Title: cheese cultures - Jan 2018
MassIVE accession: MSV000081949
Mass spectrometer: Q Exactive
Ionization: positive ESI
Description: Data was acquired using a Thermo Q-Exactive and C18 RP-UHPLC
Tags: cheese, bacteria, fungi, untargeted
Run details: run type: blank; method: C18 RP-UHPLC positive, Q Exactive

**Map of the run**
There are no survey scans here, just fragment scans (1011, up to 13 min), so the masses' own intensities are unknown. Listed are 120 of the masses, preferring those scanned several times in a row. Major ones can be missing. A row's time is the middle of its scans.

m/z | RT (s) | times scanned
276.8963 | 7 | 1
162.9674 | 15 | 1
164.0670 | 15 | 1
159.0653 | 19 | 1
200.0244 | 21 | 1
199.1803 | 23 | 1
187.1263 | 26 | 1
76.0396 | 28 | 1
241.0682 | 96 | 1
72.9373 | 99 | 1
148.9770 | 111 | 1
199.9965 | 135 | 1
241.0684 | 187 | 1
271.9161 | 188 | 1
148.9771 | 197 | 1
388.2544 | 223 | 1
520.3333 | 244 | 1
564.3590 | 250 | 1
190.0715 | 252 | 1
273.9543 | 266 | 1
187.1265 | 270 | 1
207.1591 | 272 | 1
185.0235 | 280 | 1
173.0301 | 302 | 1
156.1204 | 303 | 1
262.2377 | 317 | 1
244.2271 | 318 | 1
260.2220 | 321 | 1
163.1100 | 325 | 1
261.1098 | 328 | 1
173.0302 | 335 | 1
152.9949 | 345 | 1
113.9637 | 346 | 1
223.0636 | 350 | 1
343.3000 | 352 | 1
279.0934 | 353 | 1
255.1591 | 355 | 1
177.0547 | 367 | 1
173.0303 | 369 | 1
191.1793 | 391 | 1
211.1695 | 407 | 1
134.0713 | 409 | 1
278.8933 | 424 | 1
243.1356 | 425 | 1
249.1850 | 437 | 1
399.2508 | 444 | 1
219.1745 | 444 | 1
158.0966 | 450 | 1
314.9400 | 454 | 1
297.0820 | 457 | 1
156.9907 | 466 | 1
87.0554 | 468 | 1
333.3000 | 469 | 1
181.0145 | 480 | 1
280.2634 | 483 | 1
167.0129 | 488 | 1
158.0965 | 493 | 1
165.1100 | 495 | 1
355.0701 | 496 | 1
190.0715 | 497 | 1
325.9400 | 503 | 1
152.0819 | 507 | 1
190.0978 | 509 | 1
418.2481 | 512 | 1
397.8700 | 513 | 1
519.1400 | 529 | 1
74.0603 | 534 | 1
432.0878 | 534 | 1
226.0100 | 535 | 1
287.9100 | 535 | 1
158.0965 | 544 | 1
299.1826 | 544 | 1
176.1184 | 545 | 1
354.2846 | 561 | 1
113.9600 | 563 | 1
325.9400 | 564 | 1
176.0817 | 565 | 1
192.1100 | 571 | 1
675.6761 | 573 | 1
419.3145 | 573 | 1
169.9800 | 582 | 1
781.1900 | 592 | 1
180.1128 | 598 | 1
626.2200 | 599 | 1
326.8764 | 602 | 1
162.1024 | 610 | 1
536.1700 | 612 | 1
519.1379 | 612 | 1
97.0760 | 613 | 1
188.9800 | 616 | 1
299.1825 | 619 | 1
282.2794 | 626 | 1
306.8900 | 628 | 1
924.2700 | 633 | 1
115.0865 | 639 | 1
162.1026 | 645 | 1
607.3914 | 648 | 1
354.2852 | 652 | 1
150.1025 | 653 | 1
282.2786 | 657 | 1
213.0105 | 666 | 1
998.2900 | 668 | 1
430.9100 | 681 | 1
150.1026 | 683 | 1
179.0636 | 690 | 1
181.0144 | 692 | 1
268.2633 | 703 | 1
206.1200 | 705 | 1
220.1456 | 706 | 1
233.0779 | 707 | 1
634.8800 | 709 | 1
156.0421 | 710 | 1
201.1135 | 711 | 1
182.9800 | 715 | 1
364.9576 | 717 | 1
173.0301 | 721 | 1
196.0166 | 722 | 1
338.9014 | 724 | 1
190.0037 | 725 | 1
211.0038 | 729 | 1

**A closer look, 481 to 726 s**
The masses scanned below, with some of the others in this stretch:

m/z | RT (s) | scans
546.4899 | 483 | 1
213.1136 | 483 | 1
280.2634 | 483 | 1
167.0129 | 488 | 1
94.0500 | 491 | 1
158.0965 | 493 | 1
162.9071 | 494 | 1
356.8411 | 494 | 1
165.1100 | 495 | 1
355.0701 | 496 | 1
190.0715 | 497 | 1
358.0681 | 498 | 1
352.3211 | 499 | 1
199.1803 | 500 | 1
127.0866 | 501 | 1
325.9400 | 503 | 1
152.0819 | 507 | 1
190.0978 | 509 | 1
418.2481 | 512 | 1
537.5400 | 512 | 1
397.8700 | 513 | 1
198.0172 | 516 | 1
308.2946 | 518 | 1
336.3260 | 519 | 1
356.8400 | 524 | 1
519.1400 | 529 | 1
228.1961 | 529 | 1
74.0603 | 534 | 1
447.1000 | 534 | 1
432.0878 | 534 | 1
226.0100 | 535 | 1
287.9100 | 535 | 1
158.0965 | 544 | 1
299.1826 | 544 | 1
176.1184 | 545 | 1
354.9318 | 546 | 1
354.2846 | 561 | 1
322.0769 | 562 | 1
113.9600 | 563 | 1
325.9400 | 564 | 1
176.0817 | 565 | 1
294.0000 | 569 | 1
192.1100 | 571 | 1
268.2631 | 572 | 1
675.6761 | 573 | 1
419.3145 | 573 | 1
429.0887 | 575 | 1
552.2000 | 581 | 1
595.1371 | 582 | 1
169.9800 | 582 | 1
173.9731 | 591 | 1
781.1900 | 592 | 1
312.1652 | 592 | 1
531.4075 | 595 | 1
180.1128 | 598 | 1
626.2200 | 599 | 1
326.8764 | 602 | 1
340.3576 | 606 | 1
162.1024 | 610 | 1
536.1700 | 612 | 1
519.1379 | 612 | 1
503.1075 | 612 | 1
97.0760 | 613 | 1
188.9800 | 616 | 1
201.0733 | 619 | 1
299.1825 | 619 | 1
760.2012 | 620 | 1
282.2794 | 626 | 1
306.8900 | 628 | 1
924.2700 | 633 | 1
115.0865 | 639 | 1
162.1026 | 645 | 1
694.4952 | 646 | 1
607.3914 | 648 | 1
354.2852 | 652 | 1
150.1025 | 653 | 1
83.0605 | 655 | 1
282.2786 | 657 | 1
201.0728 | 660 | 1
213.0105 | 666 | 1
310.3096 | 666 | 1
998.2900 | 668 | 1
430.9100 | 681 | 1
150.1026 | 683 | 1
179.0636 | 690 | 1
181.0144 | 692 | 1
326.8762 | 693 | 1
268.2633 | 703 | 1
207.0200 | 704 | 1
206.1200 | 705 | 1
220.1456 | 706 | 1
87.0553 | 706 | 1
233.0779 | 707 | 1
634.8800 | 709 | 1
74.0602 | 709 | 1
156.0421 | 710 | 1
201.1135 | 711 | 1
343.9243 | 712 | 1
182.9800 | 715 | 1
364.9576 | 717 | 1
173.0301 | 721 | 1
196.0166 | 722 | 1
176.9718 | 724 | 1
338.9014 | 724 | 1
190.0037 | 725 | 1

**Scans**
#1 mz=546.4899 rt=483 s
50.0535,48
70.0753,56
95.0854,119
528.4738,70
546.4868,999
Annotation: Ion formula probably C35H64NO3+. Confidence 0.64.
Fragment ions: 95.0854 C7H11+ | 528.4738 C35H62NO2+ (H2O lost) | 546.4868 precursor
Candidates for C35H60O3 [M+NH4]+, with the chance of each: CCCCCCCOC(=O)OC1CCC2(C)C(=CCC3C2CCC2(C)C(C(C)CCCC(C)C)CCC32)C1, p=0.08 | CCCCCCCCCCCOC(=O)CCC(C)C1CCC2C3CC=C4CC(O)CCC4(C)C3CCC12C, p=0.03 | none of these, p=0.89

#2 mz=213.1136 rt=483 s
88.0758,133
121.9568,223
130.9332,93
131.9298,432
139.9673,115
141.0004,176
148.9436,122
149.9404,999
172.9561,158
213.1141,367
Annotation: Reads as inorganic or metal-containing ion. Confidence 0.80.

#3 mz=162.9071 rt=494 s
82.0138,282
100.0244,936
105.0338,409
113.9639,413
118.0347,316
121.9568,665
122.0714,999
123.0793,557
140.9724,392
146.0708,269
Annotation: No annotation.

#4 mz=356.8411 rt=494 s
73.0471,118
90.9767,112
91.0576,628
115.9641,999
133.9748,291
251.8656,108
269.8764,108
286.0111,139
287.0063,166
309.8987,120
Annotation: Reads as inorganic or metal-containing ion. Confidence 0.80.

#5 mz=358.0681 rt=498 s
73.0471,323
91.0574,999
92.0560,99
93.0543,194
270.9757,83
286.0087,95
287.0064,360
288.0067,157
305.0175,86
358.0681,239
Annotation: No confident match or formula.

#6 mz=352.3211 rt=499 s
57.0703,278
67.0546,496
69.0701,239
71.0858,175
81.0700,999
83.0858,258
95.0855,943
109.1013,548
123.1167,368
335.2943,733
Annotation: A weak lead: FA 22:3, C22H38O2, [M+NH4]+. Confidence 0.51.
Fragment ions: 57.0703 C4H9+ | 67.0546 C5H7+ | 69.0701 C5H9+ | 71.0858 C5H11+ | 81.0700 C6H9+ | 83.0858 C6H11+ | 95.0855 C7H11+ | 109.1013 C8H13+ | 123.1167 C9H15+ | 335.2943 C22H39O2+ (NH3 lost)

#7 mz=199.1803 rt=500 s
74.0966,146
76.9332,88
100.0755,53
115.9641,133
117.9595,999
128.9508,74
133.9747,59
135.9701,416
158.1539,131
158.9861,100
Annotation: Ion formula probably C11H23N2O+. Some main peaks are unassigned, so the spectrum may be mixed.

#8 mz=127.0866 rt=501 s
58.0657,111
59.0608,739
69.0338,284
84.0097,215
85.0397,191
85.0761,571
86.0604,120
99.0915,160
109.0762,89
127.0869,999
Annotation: [M+H]+ of C6H10N2O; best candidate, uncertain: 2,4-dimethyl-4,5-dihydro-1H-pyrimidin-6-one, CC1=NC(C)CC(=O)N1. Confidence 0.62.
Fragment ions: 58.0657 C3H8N+ (C3H3NO lost) | 59.0608 C2H7N2+ (C4H4O lost) | 69.0338 C4H5O+ (C2H6N2 lost) | 85.0397 C3H5N2O+ (C3H6 lost) | 85.0761 C4H9N2+ (C2H2O lost) | 86.0604 C4H8NO+ (C2H3N lost) | 99.0915 C5H11N2+ (CO lost) | 109.0762 C6H9N2+ (H2O lost) | 127.0869 precursor
Candidates for C6H10N2O [M+H]+, with the chance of each: 2,4-dimethyl-4,5-dihydro-1H-pyrimidin-6-one, CC1=NC(C)CC(=O)N1, p=0.62 | 2-methyl-1,4,5,6-tetrahydro-1,3-diazepin-7-one, CC1=NCCCC(=O)N1, p=0.04 | none of these, p=0.34

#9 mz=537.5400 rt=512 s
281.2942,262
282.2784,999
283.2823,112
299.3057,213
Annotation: [M+H]+ of C34H68N2O2; probably N-[2-(hexadecanoylamino)ethyl]hexadecanamide, CCCCCCCCCCCCCCCC(=O)NCCNC(=O)CCCCCCCCCCCCCCC or a near isomer. Confidence 0.72. Likely class: Fatty Acyls.
Fragment ions: 281.2942 C18H37N2+ | 282.2784 C18H36NO+ | 299.3057 C18H39N2O+

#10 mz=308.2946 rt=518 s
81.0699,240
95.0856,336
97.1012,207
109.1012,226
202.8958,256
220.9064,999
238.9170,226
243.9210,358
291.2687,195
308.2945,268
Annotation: Ion formula C20H38NO+; adduct and structure open. A better scan would help confirm this. Some main peaks are unassigned, so the spectrum may be mixed.

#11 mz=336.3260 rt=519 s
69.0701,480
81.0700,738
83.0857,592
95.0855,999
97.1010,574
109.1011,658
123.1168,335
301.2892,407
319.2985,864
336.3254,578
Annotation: A weak lead: FA 22:2 amide, C22H41NO, [M+H]+. Confidence 0.90.
Fragment ions: 69.0701 C5H9+ | 81.0700 C6H9+ | 83.0857 C6H11+ | 95.0855 C7H11+ | 97.1010 C7H13+ | 109.1011 C8H13+ | 123.1168 C9H15+ | 301.2892 C22H37+ (H2O + NH3 lost) | 319.2985 C22H39O+ (NH3 lost) | 336.3254 precursor

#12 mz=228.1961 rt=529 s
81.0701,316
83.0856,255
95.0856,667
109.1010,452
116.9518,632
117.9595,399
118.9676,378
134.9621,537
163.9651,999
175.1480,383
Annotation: Ion formula probably C13H26NO2+.

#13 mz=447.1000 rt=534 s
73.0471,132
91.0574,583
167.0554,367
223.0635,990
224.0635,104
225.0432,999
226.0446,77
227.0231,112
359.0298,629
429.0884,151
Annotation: Reads as siloxane background ion. Confidence 0.95.

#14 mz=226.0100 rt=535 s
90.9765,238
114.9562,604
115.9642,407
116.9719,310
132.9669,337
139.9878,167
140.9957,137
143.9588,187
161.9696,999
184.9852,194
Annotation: Reads as inorganic or metal-containing ion. Confidence 0.80.

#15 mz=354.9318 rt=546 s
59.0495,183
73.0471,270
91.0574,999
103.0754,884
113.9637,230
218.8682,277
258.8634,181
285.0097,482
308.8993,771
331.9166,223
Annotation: Reads as inorganic or metal-containing ion. A better scan would help confirm this. Confidence 0.78.

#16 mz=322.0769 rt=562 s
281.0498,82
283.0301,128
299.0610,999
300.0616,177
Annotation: Reads as siloxane background ion. Confidence 0.95.

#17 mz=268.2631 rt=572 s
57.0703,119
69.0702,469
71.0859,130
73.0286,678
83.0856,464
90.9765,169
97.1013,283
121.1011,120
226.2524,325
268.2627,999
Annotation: Ion formula C17H34NO+; adduct and structure open. Confidence 1.00.
Fragment ions: 57.0703 C4H9+ | 69.0702 C5H9+ (C12H25NO lost) | 71.0859 C5H11+ (C12H23NO lost) | 83.0856 C6H11+ (C11H23NO lost) | 97.1013 C7H13+ (C10H21NO lost) | 121.1011 C9H13+ | 226.2524 C15H32N+ (C2H2O lost) | 268.2627 precursor
Candidates, with the chance of each: CCCCCCCCCCCCCC(O)CNC(C)=O as [M+H-H2O]+ (in silico), p=0.08 | CCCCCCCCCCCCC(O)C(C)NC(C)=O as [M+H-H2O]+ (in silico), p=0.05 | N-[(E)-pentadec-2-enyl]acetamide, CCCCCCCCCCCCC=CCNC(C)=O as [M+H]+, p=0.04 | none of these, p=0.83

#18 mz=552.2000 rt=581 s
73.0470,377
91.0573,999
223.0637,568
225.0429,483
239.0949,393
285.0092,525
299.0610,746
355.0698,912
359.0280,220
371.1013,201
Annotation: Reads as siloxane background ion. Confidence 0.95.

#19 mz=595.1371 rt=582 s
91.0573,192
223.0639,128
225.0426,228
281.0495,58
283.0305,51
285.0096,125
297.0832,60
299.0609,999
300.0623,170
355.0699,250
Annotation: Reads as siloxane background ion. Confidence 0.95.

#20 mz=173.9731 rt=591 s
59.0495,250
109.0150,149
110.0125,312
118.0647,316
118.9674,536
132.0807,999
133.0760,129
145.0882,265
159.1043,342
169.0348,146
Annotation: Unknown.

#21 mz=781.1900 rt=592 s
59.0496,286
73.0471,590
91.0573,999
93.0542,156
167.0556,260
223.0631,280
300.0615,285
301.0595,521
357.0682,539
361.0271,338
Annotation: No annotation.

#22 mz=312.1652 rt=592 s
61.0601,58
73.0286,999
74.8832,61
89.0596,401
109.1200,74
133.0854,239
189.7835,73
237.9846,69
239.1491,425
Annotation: Ion C12H26NO8+, likely [M+NH4]+ of C12H22O8; structure open. Confidence 0.79.
Fragment ions: 73.0286 C3H5O2+ | 89.0596 C4H9O2+ | 133.0854 C6H13O3+ (C6H13NO5 lost) | 239.1491 C10H23O6+ (C2H3NO2 lost)
Candidates for C12H22O8 [M+NH4]+, with the chance of each: O=COCCOCCOCCOCCOCCOC=O (in silico), p=0.16 | O=C(O)CCOCCOCCOCCOCCC(=O)O, p=0.05 | none of these, p=0.79

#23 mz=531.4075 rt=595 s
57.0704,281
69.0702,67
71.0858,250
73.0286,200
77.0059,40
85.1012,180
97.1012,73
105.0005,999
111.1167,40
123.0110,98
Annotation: [M+H]+ of C30H58O5S; probably CCCCCCCCCCCCOC(=O)CCSCCC(=O)OCCCCCCC(O)CCCCC or a near isomer. Confidence 0.87. Likely class: Carboxylic acids and derivatives.
Fragment ions: 57.0704 C4H9+ | 69.0702 C5H9+ | 71.0858 C5H11+ | 73.0286 C3H5O2+ | 77.0059 C2H5OS+ | 85.1012 C6H13+ | 97.1012 C7H13+ | 105.0005 C3H5O2S+ | 111.1167 C8H15+ | 123.0110 C3H7O3S+

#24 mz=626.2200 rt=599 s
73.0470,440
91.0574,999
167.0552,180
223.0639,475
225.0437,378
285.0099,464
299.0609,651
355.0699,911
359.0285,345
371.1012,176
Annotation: Reads as siloxane background ion. Confidence 0.95.

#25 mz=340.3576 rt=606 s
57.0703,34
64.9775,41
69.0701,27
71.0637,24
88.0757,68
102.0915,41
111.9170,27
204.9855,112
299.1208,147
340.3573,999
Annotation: Ion formula probably C22H46NO+. The call may need more than this one scan.

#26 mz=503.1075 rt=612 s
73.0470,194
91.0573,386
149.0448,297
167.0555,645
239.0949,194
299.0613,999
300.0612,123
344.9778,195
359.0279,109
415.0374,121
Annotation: Reads as siloxane background ion. Confidence 0.95.

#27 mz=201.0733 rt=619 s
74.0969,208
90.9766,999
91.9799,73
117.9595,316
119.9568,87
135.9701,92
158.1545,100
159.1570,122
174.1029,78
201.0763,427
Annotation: Unknown.

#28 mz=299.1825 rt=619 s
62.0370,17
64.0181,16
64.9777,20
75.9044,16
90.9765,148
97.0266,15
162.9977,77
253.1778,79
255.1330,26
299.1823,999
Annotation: Losses from the precursor: CH2O2 to 253.1778.

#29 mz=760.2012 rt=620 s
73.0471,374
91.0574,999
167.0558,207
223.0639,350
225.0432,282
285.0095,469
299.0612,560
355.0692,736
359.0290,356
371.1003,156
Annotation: Reads as siloxane background ion. Confidence 0.95.

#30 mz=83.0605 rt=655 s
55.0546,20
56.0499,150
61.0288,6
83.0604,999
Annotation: [M+H]+ of C4H6N2; best candidate, uncertain: Fomepizole, Cc1cn[nH]c1. Confidence 0.53.
Fragment ions: 56.0499 C3H6N+ (HCN lost) | 83.0604 precursor
Candidates for C4H6N2 [M+H]+, with the chance of each: Fomepizole, Cc1cn[nH]c1, p=0.53 | 4-methylimidazole, Cc1cnc[nH]1, p=0.06 | N-methylpyrazole, Cn1cccn1, p=0.03 | none of these, p=0.38

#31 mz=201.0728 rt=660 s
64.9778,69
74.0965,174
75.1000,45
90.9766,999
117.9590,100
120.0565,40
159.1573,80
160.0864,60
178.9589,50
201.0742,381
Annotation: Not annotated.

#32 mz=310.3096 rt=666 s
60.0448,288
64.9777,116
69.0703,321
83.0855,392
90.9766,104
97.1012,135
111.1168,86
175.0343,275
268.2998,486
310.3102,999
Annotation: [M+H]+ of C20H39NO; a weak lead is N-[(Z)-octadec-9-enyl]acetamide, CCCCCCCCC=CCCCCCCCCNC(C)=O or something close to it. Confidence 0.56.
Fragment ions: 60.0448 C2H6NO+ | 69.0703 C5H9+ | 83.0855 C6H11+ | 97.1012 C7H13+ | 111.1168 C8H15+ (C12H25NO lost) | 268.2998 C18H38N+ (C2H2O lost) | 310.3102 precursor

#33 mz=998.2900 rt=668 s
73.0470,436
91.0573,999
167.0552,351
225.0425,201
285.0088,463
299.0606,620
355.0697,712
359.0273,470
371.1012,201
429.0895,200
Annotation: Reads as siloxane background ion. Confidence 0.95.

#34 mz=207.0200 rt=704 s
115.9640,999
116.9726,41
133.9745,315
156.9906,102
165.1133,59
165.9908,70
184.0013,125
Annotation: Reads as inorganic or metal-containing ion. A better scan would help confirm this. Confidence 0.78.

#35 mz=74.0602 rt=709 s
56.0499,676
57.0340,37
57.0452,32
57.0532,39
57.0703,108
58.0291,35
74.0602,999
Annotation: Ion formula probably C3H8NO+. Confidence 0.89.
Fragment ions: 56.0499 C3H6N+ (H2O lost) | 57.0340 C3H5O+ (NH3 lost) | 58.0291 C2H4NO+ (CH4 lost) | 74.0602 precursor
Candidates for C3H7NO [M+H]+, with the chance of each: 2-aminoprop-2-en-1-ol, C=C(N)CO, p=0.15 | N-Methylacetamide, CNC(C)=O, p=0.11 | Propanamide, CCC(N)=O, p=0.09 | 3-aminoprop-2-en-1-ol, NC=CCO, p=0.08 | Aminoacetone, CC(=O)CN, p=0.07 | none of these, p=0.50

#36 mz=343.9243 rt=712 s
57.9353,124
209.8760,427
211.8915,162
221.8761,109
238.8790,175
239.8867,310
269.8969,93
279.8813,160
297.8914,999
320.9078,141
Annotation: Reads as inorganic or metal-containing ion. Confidence 0.80.

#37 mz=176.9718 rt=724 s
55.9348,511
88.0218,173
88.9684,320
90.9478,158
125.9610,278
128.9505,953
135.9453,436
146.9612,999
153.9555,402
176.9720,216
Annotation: Reads as inorganic or metal-containing ion. Confidence 0.80.

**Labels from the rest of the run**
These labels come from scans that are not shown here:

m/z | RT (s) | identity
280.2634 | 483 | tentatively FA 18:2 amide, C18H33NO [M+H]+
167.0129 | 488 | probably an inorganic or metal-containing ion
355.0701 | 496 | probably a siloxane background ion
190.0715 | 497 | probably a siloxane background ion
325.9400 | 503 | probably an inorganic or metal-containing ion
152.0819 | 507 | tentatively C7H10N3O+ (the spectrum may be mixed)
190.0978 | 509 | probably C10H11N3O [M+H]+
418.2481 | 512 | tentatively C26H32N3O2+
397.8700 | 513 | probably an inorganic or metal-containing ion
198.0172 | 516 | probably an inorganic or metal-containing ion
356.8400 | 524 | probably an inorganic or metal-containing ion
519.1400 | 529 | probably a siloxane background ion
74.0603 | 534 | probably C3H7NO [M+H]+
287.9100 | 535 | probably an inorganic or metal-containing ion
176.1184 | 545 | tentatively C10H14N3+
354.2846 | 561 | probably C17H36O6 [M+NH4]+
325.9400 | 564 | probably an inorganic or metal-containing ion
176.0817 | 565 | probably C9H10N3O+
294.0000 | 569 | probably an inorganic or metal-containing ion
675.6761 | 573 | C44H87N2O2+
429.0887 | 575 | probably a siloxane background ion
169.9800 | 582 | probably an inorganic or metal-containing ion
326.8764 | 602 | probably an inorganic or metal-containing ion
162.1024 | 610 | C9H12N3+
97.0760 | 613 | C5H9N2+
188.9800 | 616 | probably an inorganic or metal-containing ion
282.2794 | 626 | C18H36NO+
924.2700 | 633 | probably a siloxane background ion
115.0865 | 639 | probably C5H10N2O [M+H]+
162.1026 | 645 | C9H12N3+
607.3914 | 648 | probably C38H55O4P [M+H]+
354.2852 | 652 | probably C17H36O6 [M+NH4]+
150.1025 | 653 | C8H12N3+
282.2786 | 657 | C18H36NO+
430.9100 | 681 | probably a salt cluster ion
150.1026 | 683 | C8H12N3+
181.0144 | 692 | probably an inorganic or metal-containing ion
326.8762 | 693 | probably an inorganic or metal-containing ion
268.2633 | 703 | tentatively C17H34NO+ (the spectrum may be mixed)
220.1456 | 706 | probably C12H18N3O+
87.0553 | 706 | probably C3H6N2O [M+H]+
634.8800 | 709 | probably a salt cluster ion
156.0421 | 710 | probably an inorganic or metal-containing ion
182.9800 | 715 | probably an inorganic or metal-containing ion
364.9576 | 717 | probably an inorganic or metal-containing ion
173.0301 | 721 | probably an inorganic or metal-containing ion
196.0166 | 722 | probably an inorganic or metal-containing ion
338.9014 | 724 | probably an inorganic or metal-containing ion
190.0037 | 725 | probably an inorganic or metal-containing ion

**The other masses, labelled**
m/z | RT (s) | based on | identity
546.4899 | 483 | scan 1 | tentatively C35H64NO3+
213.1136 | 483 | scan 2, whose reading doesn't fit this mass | unknown
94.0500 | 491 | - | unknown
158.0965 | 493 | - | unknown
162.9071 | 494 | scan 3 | unknown
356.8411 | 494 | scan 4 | probably an inorganic or metal-containing ion
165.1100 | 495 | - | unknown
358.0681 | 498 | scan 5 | unknown
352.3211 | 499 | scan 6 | tentatively FA 22:3, C22H38O2 [M+NH4]+
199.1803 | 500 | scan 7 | tentatively C11H23N2O+ (the spectrum may be mixed)
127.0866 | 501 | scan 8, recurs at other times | tentatively 2,4-dimethyl-4,5-dihydro-1H-pyrimidin-6-one, C6H10N2O [M+H]+ (perhaps background, or a peak's tail)
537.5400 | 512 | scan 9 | likely N-[2-(hexadecanoylamino)ethyl]hexadecanamide or an isomer, C34H68N2O2 [M+H]+, usually a lab contaminant
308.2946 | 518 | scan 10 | probably C20H38NO+ (the spectrum may be mixed)
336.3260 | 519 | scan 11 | tentatively FA 22:2 amide, C22H41NO [M+H]+, usually a lab contaminant
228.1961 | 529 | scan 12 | tentatively C13H26NO2+
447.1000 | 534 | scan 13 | probably a siloxane background ion
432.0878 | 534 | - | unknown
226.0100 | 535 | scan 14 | probably an inorganic or metal-containing ion
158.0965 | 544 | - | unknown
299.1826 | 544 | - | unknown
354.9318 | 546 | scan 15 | probably an inorganic or metal-containing ion
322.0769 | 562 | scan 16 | probably a siloxane background ion
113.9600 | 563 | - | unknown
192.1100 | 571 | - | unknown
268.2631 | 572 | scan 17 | C17H34NO+
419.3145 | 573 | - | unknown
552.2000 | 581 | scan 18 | probably a siloxane background ion
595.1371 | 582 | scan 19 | probably a siloxane background ion
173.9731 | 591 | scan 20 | unknown
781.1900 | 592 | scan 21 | unknown
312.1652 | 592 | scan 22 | probably C12H22O8 [M+NH4]+
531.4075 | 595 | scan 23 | likely CCCCCCCCCCCCOC(=O)CCSCCC(=O)OCCCCCCC(O)CCCCC or an isomer, C30H58O5S [M+H]+, usually a lab contaminant
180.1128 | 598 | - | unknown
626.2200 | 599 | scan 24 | probably a siloxane background ion
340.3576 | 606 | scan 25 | tentatively C22H46NO+
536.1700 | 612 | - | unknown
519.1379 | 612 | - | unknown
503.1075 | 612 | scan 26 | probably a siloxane background ion
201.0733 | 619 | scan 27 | unknown
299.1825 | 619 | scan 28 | unknown
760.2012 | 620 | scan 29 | probably a siloxane background ion
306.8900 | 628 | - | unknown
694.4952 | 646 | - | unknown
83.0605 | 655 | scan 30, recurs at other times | tentatively Fomepizole, C4H6N2 [M+H]+ (perhaps background, or a peak's tail)
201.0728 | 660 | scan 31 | unknown
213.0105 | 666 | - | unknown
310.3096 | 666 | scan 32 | tentatively N-[(Z)-octadec-9-enyl]acetamide or an isomer, C20H39NO [M+H]+, usually a lab contaminant
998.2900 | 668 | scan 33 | probably a siloxane background ion
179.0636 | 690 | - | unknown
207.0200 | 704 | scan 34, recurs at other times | probably an inorganic or metal-containing ion (perhaps background, or a peak's tail)
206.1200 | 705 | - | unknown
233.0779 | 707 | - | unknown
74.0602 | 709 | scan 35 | tentatively C3H8NO+
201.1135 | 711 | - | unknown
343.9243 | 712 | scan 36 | probably an inorganic or metal-containing ion
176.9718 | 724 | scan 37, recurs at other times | probably an inorganic or metal-containing ion (perhaps background, or a peak's tail)